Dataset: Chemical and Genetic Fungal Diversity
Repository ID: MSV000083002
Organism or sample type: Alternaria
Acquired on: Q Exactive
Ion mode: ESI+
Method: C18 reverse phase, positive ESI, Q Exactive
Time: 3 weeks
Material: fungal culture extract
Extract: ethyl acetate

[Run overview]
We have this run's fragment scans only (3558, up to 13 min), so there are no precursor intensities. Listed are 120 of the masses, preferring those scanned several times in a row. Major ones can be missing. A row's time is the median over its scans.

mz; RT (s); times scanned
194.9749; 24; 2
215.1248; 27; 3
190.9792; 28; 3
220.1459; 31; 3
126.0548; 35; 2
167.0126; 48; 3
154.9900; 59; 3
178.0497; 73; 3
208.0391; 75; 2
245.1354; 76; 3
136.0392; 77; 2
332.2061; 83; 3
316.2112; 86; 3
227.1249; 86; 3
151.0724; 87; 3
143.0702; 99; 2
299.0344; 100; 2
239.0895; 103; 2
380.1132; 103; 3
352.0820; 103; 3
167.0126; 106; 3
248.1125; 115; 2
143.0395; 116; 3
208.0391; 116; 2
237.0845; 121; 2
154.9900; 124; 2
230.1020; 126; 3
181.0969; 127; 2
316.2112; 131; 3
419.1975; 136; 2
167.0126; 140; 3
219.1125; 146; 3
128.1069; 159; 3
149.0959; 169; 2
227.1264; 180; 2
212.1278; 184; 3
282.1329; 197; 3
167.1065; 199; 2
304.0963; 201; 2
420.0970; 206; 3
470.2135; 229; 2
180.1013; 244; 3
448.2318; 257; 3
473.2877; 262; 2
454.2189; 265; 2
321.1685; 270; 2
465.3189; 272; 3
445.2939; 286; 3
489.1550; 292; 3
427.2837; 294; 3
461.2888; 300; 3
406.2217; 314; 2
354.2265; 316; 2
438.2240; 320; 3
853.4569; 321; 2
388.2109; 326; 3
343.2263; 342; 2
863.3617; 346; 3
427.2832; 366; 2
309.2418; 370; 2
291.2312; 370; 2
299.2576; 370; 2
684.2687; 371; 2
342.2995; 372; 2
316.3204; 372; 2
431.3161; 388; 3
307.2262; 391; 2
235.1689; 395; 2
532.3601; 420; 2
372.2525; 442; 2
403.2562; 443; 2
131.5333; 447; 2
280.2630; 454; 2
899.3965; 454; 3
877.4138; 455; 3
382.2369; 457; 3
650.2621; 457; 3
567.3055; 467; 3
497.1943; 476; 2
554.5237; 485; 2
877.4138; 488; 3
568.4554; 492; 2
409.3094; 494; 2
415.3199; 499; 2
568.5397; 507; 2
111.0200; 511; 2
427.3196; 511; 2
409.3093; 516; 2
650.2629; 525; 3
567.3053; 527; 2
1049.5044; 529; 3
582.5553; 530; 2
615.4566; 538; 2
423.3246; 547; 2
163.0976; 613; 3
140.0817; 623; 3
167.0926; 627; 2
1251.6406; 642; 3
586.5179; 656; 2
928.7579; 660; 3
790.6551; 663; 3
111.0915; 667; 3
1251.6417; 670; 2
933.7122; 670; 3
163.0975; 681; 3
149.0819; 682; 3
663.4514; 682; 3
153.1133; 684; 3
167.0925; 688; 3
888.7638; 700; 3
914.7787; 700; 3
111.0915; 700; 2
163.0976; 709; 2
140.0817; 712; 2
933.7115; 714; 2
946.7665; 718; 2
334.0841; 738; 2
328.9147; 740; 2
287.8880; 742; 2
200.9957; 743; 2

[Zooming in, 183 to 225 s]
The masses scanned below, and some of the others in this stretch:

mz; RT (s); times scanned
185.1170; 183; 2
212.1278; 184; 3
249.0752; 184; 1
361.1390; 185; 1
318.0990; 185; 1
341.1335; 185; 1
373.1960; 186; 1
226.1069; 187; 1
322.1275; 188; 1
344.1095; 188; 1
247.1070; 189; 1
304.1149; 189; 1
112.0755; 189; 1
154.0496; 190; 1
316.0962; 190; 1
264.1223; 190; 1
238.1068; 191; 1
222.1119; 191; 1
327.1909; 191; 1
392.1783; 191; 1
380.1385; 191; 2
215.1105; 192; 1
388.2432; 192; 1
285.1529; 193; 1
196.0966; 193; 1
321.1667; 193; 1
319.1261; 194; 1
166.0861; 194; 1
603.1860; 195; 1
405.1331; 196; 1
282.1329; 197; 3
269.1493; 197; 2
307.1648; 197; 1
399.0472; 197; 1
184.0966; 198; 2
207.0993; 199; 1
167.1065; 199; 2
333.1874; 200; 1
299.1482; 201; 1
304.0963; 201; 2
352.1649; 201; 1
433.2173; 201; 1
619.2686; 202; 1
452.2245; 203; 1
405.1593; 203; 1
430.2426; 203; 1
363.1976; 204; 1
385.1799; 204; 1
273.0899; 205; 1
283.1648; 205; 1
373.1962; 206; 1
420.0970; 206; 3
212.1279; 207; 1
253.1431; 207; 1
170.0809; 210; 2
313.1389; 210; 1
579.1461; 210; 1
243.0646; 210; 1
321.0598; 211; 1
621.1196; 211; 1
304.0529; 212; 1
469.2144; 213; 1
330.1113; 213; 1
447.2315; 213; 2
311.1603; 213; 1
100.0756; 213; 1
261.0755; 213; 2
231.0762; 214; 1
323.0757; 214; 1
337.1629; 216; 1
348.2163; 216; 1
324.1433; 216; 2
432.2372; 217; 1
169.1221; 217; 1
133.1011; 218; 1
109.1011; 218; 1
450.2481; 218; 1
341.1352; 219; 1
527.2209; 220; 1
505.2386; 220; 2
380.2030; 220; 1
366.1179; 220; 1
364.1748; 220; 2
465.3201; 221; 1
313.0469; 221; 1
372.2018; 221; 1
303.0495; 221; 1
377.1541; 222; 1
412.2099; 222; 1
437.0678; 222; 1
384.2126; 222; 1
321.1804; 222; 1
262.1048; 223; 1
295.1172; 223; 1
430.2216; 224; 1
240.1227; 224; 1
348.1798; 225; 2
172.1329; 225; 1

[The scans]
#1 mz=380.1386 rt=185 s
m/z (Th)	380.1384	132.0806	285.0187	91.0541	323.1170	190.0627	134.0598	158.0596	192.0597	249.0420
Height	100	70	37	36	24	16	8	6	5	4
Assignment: Likely formula C24H17N3O2 ([M+H]+, ion C24H18N3O2+).
Peaks:
91.0541: C7H7+
132.0806: C9H10N+
134.0598: C8H8NO+
158.0596: C10H8NO+
323.1170: C22H15N2O+
380.1384: precursor
Chance of each structure for C24H17N3O2 [M+H]+:
Benzomalvin B, CN1C(=O)c2ccccc2-n2c(nc3ccccc3c2=O)C1=Cc1ccccc1, p=0.34
other, p=0.66

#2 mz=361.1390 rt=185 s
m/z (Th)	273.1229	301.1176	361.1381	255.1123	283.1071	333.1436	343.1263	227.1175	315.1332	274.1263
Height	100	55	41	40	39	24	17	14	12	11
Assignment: Likely formula C18H20N2O6 ([M+H]+, ion C18H21N2O6+).
Peaks:
227.1175: C14H15N2O+
255.1123: C15H15N2O2+
273.1229: C15H17N2O3+
283.1071: C16H15N2O3+
301.1176: C16H17N2O4+
315.1332: C17H19N2O4+
333.1436: C17H21N2O5+
361.1381: precursor
Chance of each structure for C18H20N2O6 [M+H]+:
CC1=C(CCC(=O)O)C(=Cc2[nH]c(C=O)c(C)c2CCC(=O)O)NC1=O (in silico), p=0.09
Cc1c(-c2[nH]c(C=O)c(CCC(=O)O)c2C)[nH]c(C=O)c1CCC(=O)O (in silico), p=0.03
Cc1c(C=O)[nH]c(-c2[nH]c(C=O)c(C)c2CCC(=O)O)c1CCC(=O)O (in silico), p=0.03
other, p=0.85

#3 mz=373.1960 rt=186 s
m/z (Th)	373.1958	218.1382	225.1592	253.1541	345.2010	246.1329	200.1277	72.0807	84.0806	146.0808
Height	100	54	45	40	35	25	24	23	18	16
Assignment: Likely formula C17H28N2O7 ([M+H]+, ion C17H29N2O7+).
Peaks:
72.0807: C4H10N+
84.0806: C5H10N+
146.0808: C6H12NO3+
200.1277: C10H18NO3+
218.1382: C10H20NO4+
225.1592: C12H21N2O2+
246.1329: C11H20NO5+
253.1541: C13H21N2O3+
345.2010: C16H29N2O6+
373.1958: precursor

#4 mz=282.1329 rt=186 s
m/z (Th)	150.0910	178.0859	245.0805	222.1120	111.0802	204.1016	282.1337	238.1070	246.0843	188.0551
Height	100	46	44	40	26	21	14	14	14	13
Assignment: Likely formula C14H19NO5 ([M+H]+, ion C14H20NO5+).
Peaks:
111.0802: C7H11O+
150.0910: C9H12NO+
178.0859: C10H12NO2+
188.0551: C7H10NO5+
204.1016: C12H14NO2+
222.1120: C12H16NO3+
238.1070: C12H16NO4+
282.1337: precursor

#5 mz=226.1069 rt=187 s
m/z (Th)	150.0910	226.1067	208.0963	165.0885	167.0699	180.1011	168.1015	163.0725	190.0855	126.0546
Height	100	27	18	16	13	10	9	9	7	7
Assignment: Likely formula C11H15NO4 ([M+H]+, ion C11H16NO4+).
Peaks:
126.0546: C6H8NO2+
150.0910: C9H12NO+
167.0699: C9H11O3+
168.1015: C9H14NO2+
180.1011: C10H14NO2+
190.0855: C11H12NO2+
208.0963: C11H14NO3+
226.1067: precursor

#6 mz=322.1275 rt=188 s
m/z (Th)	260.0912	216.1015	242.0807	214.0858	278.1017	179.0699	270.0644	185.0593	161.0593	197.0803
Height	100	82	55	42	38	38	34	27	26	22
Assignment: Likely formula C16H19NO6 ([M+H]+, ion C16H20NO6+).
Peaks:
161.0593: C10H9O2+
179.0699: C10H11O3+
185.0593: C12H9O2+
197.0803: C10H13O4+
214.0858: C13H12NO2+
216.1015: C13H14NO2+
242.0807: C14H12NO3+
260.0912: C14H14NO4+
278.1017: C14H16NO5+

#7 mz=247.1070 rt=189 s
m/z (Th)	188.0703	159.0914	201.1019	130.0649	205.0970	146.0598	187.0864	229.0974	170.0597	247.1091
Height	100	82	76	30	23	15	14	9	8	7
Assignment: C13H14N2O3, seen as [M+H]+. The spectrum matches N-Acetyltryptophan, CC(O)=NC(Cc1c[nH]c2ccccc12)C(=O)O (MSI level 2). Isomers are not excluded.
Peaks:
130.0649: C9H8N+ indolylmethyl (quinolinium)
146.0598: C9H8NO+
159.0914: C10H11N2+ tryptophan immonium
170.0597: C11H8NO+
187.0864: C11H11N2O+
188.0703: C11H10NO2+ (piece *C(Cc1c[nH]c2ccccc12)C(=O)O)
201.1019: C12H13N2O+
205.0970: C11H13N2O2+
229.0974: C13H13N2O2+
247.1091: precursor

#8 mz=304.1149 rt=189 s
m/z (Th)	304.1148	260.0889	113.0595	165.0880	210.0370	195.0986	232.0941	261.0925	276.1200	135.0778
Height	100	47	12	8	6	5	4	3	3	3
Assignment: Likely formula C14H19NO5 ([M+Na]+, ion C14H19NNaO5+).
Peaks:
113.0595: C6H9O2+
135.0778: C7H12NaO+
165.0880: C8H14NaO2+
195.0986: C9H16NaO3+
210.0370: C7H9NNaO5+
232.0941: C11H15NNaO3+
260.0889: C12H15NNaO4+
276.1200: C13H19NNaO4+
304.1148: precursor

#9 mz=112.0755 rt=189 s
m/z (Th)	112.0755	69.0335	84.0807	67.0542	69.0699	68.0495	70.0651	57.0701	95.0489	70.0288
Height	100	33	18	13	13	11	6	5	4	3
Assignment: Composition C6H10NO+; not identified further.
Peaks:
57.0701: C4H9+
67.0542: C5H7+
68.0495: C4H6N+
69.0335: C4H5O+
69.0699: C5H9+
70.0288: C3H4NO+
70.0651: C4H8N+
84.0807: C5H10N+
95.0489: C6H7O+
112.0755: precursor
Chance of each structure for C6H9NO [M+H]+:
N-Vinyl-2-pyrrolidone, C=CN1CCCC1=O, p=0.13
other, p=0.87

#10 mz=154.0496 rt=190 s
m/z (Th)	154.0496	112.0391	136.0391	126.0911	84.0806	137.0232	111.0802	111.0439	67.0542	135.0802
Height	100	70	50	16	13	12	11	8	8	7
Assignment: Composition C7H8NO3+; not identified further.
Peaks:
67.0542: C5H7+
111.0439: C6H7O2+
112.0391: C5H6NO2+
136.0391: C7H6NO2+
137.0232: C7H5O3+
154.0496: precursor

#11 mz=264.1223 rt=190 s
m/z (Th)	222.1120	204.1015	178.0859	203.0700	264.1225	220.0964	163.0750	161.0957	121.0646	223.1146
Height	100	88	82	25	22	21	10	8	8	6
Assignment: Composition C14H18NO4+; not identified further.
Peaks:
121.0646: C8H9O+
161.0957: C11H13O+
163.0750: C10H11O2+
178.0859: C10H12NO2+
203.0700: C12H11O3+
204.1015: C12H14NO2+
220.0964: C12H14NO3+
222.1120: C12H16NO3+
264.1225: precursor

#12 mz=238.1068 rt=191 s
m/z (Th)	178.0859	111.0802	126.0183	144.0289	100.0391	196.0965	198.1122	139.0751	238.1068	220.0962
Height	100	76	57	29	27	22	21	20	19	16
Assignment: Composition C12H16NO4+; not identified further.
Peaks:
100.0391: C4H6NO2+
111.0802: C7H11O+
126.0183: C5H4NO3+
139.0751: C8H11O2+
144.0289: C5H6NO4+
178.0859: C10H12NO2+
196.0965: C10H14NO3+
220.0962: C12H14NO3+
238.1068: precursor

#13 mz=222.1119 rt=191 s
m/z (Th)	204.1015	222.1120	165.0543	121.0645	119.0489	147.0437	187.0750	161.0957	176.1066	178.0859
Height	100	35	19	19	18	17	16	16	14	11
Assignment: Composition C12H16NO3+; not identified further.
Peaks:
119.0489: C8H7O+
121.0645: C8H9O+
147.0437: C9H7O2+
161.0957: C11H13O+
165.0543: C9H9O3+
176.1066: C11H14NO+
178.0859: C10H12NO2+
187.0750: C12H11O2+
204.1015: C12H14NO2+
222.1120: precursor

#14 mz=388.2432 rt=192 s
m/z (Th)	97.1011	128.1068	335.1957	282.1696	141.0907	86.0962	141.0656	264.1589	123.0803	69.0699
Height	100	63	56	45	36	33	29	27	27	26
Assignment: Likely formula C18H30N2O6 ([M+NH4]+, ion C18H34N3O6+).
Peaks:
69.0699: C5H9+
86.0962: C5H12N+
97.1011: C7H13+
123.0803: C8H11O+
128.1068: C7H14NO+
141.0656: C6H9N2O2+
141.0907: C8H13O2+
264.1589: C15H22NO3+
282.1696: C15H24NO4+
335.1957: C18H27N2O4+

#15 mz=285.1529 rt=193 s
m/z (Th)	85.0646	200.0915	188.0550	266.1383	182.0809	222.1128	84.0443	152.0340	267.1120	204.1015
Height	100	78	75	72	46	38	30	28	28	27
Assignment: Fragments with one fitting formula: 85.0646 C5H9O+, 84.0443 C4H6NO+. Commonly read as 84.0443 (glutamate or glutamine fragment), though other structures fit. Formula candidates: C10H22N4NaO4+ 0.10.

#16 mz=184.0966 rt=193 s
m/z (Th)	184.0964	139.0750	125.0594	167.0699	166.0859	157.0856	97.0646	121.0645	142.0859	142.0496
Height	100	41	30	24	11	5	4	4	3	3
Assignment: Likely formula C9H13NO3 ([M+H]+, ion C9H14NO3+).
Peaks:
97.0646: C6H9O+
121.0645: C8H9O+
125.0594: C7H9O2+
139.0750: C8H11O2+
142.0496: C6H8NO3+
142.0859: C7H12NO2+
157.0856: C8H13O3+
166.0859: C9H12NO2+
167.0699: C9H11O3+
184.0964: precursor
Chance of each structure for C9H13NO3 [M+H]+:
3-Aipta, CC(=O)C1=C(O)C(C(C)C)NC1=O, p=0.15
other, p=0.85

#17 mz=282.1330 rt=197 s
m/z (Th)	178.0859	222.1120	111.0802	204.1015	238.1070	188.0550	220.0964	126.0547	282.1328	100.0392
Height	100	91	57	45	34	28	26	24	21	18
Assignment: Likely formula C14H19NO5 ([M+H]+, ion C14H20NO5+).
Peaks:
100.0392: C4H6NO2+
111.0802: C7H11O+
126.0547: C6H8NO2+
178.0859: C10H12NO2+
188.0550: C7H10NO5+
204.1015: C12H14NO2+
220.0964: C12H14NO3+
222.1120: C12H16NO3+
238.1070: C12H16NO4+
282.1328: precursor

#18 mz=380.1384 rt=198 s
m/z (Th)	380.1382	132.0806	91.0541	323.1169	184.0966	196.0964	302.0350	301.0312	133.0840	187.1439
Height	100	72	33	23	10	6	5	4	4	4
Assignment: Level 3: C24H17N3O2 | [M+H]+ | Benzomalvin B or isomer | CN1C(=O)c2ccccc2-n2c(nc3ccccc3c2=O)C1=Cc1ccccc1.
Peaks:
91.0541: C7H7+
132.0806: C9H10N+
323.1169: C22H15N2O+
380.1382: precursor

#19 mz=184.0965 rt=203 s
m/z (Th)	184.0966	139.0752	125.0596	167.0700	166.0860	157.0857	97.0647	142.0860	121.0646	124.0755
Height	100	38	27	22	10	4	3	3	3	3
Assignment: Likely formula C9H13NO3 ([M+H]+, ion C9H14NO3+).
Peaks:
97.0647: C6H9O+
121.0646: C8H9O+
124.0755: C7H10NO+
125.0596: C7H9O2+
139.0752: C8H11O2+
142.0860: C7H12NO2+
157.0857: C8H13O3+
166.0860: C9H12NO2+
167.0700: C9H11O3+
184.0966: precursor
Chance of each structure for C9H13NO3 [M+H]+:
3-Aipta, CC(=O)C1=C(O)C(C(C)C)NC1=O, p=0.15
other, p=0.85

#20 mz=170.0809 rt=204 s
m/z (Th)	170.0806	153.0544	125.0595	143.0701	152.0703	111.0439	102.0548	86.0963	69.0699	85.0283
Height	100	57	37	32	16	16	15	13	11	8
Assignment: Composition C8H12NO3+; not identified further.
Peaks:
69.0699: C5H9+
85.0283: C4H5O2+
86.0963: C5H12N+
102.0548: C4H8NO2+
111.0439: C6H7O2+
125.0595: C7H9O2+
143.0701: C7H11O3+
152.0703: C8H10NO2+
153.0544: C8H9O3+
170.0806: precursor

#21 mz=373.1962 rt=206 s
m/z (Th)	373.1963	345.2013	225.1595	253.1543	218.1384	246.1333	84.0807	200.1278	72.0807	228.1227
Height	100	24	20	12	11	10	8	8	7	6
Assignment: Likely formula C17H28N2O7 ([M+H]+, ion C17H29N2O7+).
Peaks:
72.0807: C4H10N+
84.0807: C5H10N+
200.1278: C10H18NO3+
218.1384: C10H20NO4+
225.1595: C12H21N2O2+
228.1227: C11H18NO4+
246.1333: C11H20NO5+
253.1543: C13H21N2O3+
345.2013: C16H29N2O6+
373.1963: precursor

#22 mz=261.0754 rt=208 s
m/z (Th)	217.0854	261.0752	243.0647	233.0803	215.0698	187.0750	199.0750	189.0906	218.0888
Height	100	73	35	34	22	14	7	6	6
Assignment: Composition C14H13O5+; not identified further. Possibly formed in the source.
Peaks:
187.0750: C12H11O2+
189.0906: C12H13O2+
199.0750: C13H11O2+
215.0698: C13H11O3+
217.0854: C13H13O3+
233.0803: C13H13O4+
243.0647: C14H11O4+
261.0752: precursor

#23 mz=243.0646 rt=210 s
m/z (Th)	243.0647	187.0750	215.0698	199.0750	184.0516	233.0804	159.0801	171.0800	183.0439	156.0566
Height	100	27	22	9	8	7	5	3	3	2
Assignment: Composition C14H11O4+; not identified further. Possibly formed in the source.
Peaks:
159.0801: C11H11O+
171.0800: C12H11O+
183.0439: C12H7O2+
184.0516: C12H8O2+•
187.0750: C12H11O2+
199.0750: C13H11O2+
215.0698: C13H11O3+
243.0647: precursor

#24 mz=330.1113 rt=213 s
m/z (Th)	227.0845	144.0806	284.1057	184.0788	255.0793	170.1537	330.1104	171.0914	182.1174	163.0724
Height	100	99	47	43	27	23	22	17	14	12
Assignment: Best ion formula, uncertain: C13H20N3O5S+.
Peaks:
144.0806: C10H10N+
170.1537: C10H20NO+
171.0914: C11H11N2+
182.1174: C10H16NO2+
184.0788: C9H14NOS+
227.0845: C10H15N2O2S+
255.0793: C11H15N2O3S+
284.1057: C12H18N3O3S+
330.1104: precursor

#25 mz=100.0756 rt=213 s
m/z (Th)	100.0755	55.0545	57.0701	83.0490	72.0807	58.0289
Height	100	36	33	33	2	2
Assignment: Composition C5H10NO+; not identified further.
Peaks:
55.0545: C4H7+
57.0701: C4H9+
58.0289: C2H4NO+
72.0807: C4H10N+
83.0490: C5H7O+
100.0755: precursor

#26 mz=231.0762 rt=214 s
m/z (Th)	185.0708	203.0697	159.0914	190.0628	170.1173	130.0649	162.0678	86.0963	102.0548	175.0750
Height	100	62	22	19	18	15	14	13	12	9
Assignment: Composition C12H11N2O3+; not identified further.
Peaks:
130.0649: C9H8N+
159.0914: C10H11N2+
162.0678: C10H10O2+•
175.0750: C11H11O2+
185.0708: C11H9N2O+
190.0628: C11H10O3+•

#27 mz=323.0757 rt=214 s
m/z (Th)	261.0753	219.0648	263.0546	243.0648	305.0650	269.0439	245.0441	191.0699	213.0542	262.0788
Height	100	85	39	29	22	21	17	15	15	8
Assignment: Composition C15H15O8+; not identified further.
Peaks:
191.0699: C11H11O3+
213.0542: C13H9O3+
219.0648: C12H11O4+
243.0648: C14H11O4+
245.0441: C13H9O5+
261.0753: C14H13O5+
263.0546: C13H11O6+
269.0439: C15H9O5+
305.0650: C15H13O7+

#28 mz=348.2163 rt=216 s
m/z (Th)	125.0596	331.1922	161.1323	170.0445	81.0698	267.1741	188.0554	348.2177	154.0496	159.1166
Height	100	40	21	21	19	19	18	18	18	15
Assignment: Composition C20H30NO4+; not identified further.
Peaks:
81.0698: C6H9+
125.0596: C7H9O2+
154.0496: C7H8NO3+
159.1166: C12H15+
161.1323: C12H17+
170.0445: C7H8NO4+
267.1741: C19H23O+
348.2177: precursor

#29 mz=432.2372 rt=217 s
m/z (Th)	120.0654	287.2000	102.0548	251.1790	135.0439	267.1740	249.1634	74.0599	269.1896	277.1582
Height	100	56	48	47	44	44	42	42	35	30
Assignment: Best ion formula, uncertain: C24H34NO6+.
Peaks:
74.0599: C3H8NO+
102.0548: C4H8NO2+
120.0654: C4H10NO3+
135.0439: C8H7O2+
249.1634: C19H21+
251.1790: C19H23+
267.1740: C19H23O+
269.1896: C19H25O+
287.2000: C19H27O2+

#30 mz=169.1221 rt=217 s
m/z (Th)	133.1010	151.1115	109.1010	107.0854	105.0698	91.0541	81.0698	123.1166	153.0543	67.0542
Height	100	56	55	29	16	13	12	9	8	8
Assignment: Composition C10H17O2+; not identified further.
Peaks:
67.0542: C5H7+
81.0698: C6H9+
91.0541: C7H7+
105.0698: C8H9+
107.0854: C8H11+
109.1010: C8H13+
123.1166: C9H15+
133.1010: C10H13+
151.1115: C10H15O+

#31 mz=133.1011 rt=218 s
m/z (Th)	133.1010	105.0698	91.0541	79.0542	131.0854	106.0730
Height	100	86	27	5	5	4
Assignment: Composition C10H13+; not identified further.
Peaks:
79.0542: C6H7+
91.0541: C7H7+
105.0698: C8H9+
133.1010: precursor

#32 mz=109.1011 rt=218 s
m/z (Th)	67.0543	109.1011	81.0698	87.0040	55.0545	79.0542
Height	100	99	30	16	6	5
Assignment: Composition C8H13+; not identified further.
Peaks:
55.0545: C4H7+
67.0543: C5H7+
79.0542: C6H7+
81.0698: C6H9+
109.1011: precursor

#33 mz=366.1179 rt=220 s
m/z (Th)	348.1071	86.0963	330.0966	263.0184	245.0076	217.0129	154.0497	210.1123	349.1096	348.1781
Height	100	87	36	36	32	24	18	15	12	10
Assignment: Best ion formula, uncertain: C17H20NO8+.
Peaks:
86.0963: C5H12N+
154.0497: C7H8NO3+
210.1123: C11H16NO3+
263.0184: C12H7O7+
330.0966: C17H16NO6+
348.1071: C17H18NO7+

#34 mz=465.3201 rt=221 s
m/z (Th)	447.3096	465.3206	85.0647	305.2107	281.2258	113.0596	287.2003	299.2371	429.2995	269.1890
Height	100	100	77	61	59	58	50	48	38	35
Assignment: Mass differences fit H2O to 447.3096, 2 H2O to 429.2995. Fragments with one fitting formula: 113.0596 C6H9O2+, 85.0647 C5H9O+.

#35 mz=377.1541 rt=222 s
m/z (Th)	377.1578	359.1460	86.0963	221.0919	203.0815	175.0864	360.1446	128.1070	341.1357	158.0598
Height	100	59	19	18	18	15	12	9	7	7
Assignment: Fragments with one fitting formula: 128.1070 C7H14NO+, 86.0963 C5H12N+. Commonly read as 86.0963 (leucine or isoleucine immonium), though other structures fit.

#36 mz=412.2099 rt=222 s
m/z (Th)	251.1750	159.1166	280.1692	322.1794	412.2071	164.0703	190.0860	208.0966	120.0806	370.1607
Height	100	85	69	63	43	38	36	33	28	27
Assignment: Best ion formula, uncertain: C24H30NO5+. This ion alone may not settle the call.
Peaks:
120.0806: C8H10N+
159.1166: C12H15+
164.0703: C9H10NO2+
190.0860: C11H12NO2+
208.0966: C11H14NO3+
280.1692: C19H22NO+
322.1794: C21H24NO2+
412.2071: precursor

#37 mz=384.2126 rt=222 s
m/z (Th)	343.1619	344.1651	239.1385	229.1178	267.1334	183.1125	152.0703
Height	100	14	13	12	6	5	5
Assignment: Composition C18H30N3O6+; not identified further. A better scan would help confirm this. Some main peaks are unassigned, so the spectrum may be mixed.

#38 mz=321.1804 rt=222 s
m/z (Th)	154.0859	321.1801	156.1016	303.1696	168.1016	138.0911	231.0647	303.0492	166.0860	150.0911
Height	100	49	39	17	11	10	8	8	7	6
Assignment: Best ion formula, uncertain: C17H25N2O4+. This spectrum alone may not be enough to confirm it.
Peaks:
138.0911: C8H12NO+
150.0911: C9H12NO+
154.0859: C8H12NO2+
156.1016: C8H14NO2+
166.0860: C9H12NO2+
168.1016: C9H14NO2+
303.1696: C17H23N2O3+
321.1801: precursor

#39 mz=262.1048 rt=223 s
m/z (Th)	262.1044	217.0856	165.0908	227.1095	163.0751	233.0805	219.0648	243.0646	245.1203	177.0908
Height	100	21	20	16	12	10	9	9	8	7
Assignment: Likely formula C12H17NO4 ([M+Na]+, ion C12H17NNaO4+). A better scan would help confirm this.
Peaks:
163.0751: C10H11O2+
165.0908: C10H13O2+
177.0908: C11H13O2+
262.1044: precursor
Chance of each structure for C12H17NO4 [M+Na]+:
Dihydroisoflavipucine, Cc1cc2c(c(=O)[nH]1)OC(C(O)CC(C)C)O2, p=0.14
other, p=0.86

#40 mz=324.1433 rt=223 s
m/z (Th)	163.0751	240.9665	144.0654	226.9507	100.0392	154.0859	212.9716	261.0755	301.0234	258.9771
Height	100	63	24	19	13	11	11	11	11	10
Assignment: Best ion formula, uncertain: C16H22NO6+.
Peaks:
100.0392: C4H6NO2+
144.0654: C6H10NO3+
154.0859: C8H12NO2+
163.0751: C10H11O2+
261.0755: C14H13O5+

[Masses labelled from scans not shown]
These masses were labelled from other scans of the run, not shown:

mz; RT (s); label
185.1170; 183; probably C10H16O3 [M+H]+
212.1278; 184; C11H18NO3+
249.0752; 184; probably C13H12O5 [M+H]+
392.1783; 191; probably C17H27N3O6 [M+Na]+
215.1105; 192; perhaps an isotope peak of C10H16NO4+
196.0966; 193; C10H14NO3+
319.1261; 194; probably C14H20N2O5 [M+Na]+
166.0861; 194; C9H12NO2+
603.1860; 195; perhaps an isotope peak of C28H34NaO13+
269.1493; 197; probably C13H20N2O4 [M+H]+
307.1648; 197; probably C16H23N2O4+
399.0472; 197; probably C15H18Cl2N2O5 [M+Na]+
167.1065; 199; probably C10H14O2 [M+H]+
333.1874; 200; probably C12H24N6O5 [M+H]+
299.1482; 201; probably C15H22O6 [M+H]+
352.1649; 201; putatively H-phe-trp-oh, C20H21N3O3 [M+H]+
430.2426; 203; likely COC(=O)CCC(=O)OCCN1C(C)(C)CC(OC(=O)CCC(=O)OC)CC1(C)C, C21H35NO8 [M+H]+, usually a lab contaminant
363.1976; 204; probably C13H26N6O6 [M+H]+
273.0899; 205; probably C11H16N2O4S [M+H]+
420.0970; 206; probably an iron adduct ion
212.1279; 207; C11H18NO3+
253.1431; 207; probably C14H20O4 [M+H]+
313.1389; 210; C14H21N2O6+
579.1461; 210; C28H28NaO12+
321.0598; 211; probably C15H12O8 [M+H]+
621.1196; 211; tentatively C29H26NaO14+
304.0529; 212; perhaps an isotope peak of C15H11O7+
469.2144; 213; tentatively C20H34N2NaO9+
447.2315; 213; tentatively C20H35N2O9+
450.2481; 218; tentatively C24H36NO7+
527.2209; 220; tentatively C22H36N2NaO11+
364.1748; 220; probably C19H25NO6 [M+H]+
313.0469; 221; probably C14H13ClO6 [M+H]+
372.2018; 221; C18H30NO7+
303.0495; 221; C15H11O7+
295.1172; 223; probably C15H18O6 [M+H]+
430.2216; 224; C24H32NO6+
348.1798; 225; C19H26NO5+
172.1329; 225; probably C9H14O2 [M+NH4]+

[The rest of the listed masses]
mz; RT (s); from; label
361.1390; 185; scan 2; probably C18H20N2O6 [M+H]+
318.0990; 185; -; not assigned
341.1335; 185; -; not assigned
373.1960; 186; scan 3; probably C17H28N2O7 [M+H]+
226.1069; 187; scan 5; probably C11H15NO4 [M+H]+
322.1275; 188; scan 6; probably C16H19NO6 [M+H]+
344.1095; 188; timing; probably [M+Na]+ of the molecule that gives 322.1275 (C16H19NO6)
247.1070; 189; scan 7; putatively N-Acetyltryptophan, C13H14N2O3 [M+H]+
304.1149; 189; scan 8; probably C14H19NO5 [M+Na]+
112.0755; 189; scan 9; C6H10NO+
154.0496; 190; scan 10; C7H8NO3+
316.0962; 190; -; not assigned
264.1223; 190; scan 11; C14H18NO4+
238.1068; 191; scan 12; C12H16NO4+
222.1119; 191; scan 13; C12H16NO3+
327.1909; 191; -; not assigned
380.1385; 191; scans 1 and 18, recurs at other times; tentatively Benzomalvin B or an isomer, C24H17N3O2 [M+H]+ (perhaps background, or a peak's tail)
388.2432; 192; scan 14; probably C18H30N2O6 [M+NH4]+
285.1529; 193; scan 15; not assigned
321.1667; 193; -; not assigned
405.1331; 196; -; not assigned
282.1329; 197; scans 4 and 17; probably C14H19NO5 [M+H]+
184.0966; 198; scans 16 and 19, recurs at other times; probably C9H13NO3 [M+H]+ (perhaps background, or a peak's tail)
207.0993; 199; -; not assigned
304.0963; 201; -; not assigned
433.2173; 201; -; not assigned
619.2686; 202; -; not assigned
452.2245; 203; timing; probably [M+Na]+ of the molecule that gives 430.2426 (C21H35NO8), usually a lab contaminant
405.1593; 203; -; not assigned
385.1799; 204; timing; probably [M+Na]+ of the molecule that gives 363.1976 (C13H26N6O6)
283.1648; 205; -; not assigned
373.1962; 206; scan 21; probably C17H28N2O7 [M+H]+
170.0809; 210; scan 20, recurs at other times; C8H12NO3+ (perhaps background, or a peak's tail)
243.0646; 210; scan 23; C14H11O4+
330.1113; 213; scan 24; tentatively C13H20N3O5S+
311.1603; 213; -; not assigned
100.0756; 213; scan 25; C5H10NO+
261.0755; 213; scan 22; C14H13O5+
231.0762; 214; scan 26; C12H11N2O3+
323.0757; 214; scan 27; C15H15O8+
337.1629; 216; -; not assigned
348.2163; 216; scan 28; C20H30NO4+
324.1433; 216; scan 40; tentatively C16H22NO6+
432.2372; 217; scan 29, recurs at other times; tentatively C24H34NO6+ (perhaps background, or a peak's tail)
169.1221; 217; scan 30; C10H17O2+
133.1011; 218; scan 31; C10H13+
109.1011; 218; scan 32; C8H13+
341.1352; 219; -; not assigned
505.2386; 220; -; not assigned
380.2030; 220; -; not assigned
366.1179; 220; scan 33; tentatively C17H20NO8+
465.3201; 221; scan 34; not assigned
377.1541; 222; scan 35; not assigned
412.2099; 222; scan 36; tentatively C24H30NO5+
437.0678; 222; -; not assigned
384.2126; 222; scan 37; probably C18H30N3O6+ (the spectrum may be mixed)
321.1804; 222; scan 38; tentatively C17H25N2O4+
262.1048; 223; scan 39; probably C12H17NO4 [M+Na]+
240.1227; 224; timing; probably [M+H]+ of the molecule that gives 262.1048 (C12H17NO4)

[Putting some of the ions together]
- At 188 s, 2 masses probably come from one molecule, C16H19NO6: 322.1275 [M+H]+ and 344.1095 [M+Na]+.
- At 203 s, 2 masses probably come from one molecule, likely COC(=O)CCC(=O)OCCN1C(C)(C)CC(OC(=O)CCC(=O)OC)CC1(C)C (C21H35NO8), usually a lab contaminant: 430.2426 [M+H]+ and 452.2245 [M+Na]+.
- At 204 s, 2 masses probably come from one molecule, C13H26N6O6: 363.1976 [M+H]+ and 385.1799 [M+Na]+.
- At 223 s, 2 masses probably come from one molecule, C12H17NO4: 262.1048 [M+Na]+ and 240.1227 [M+H]+.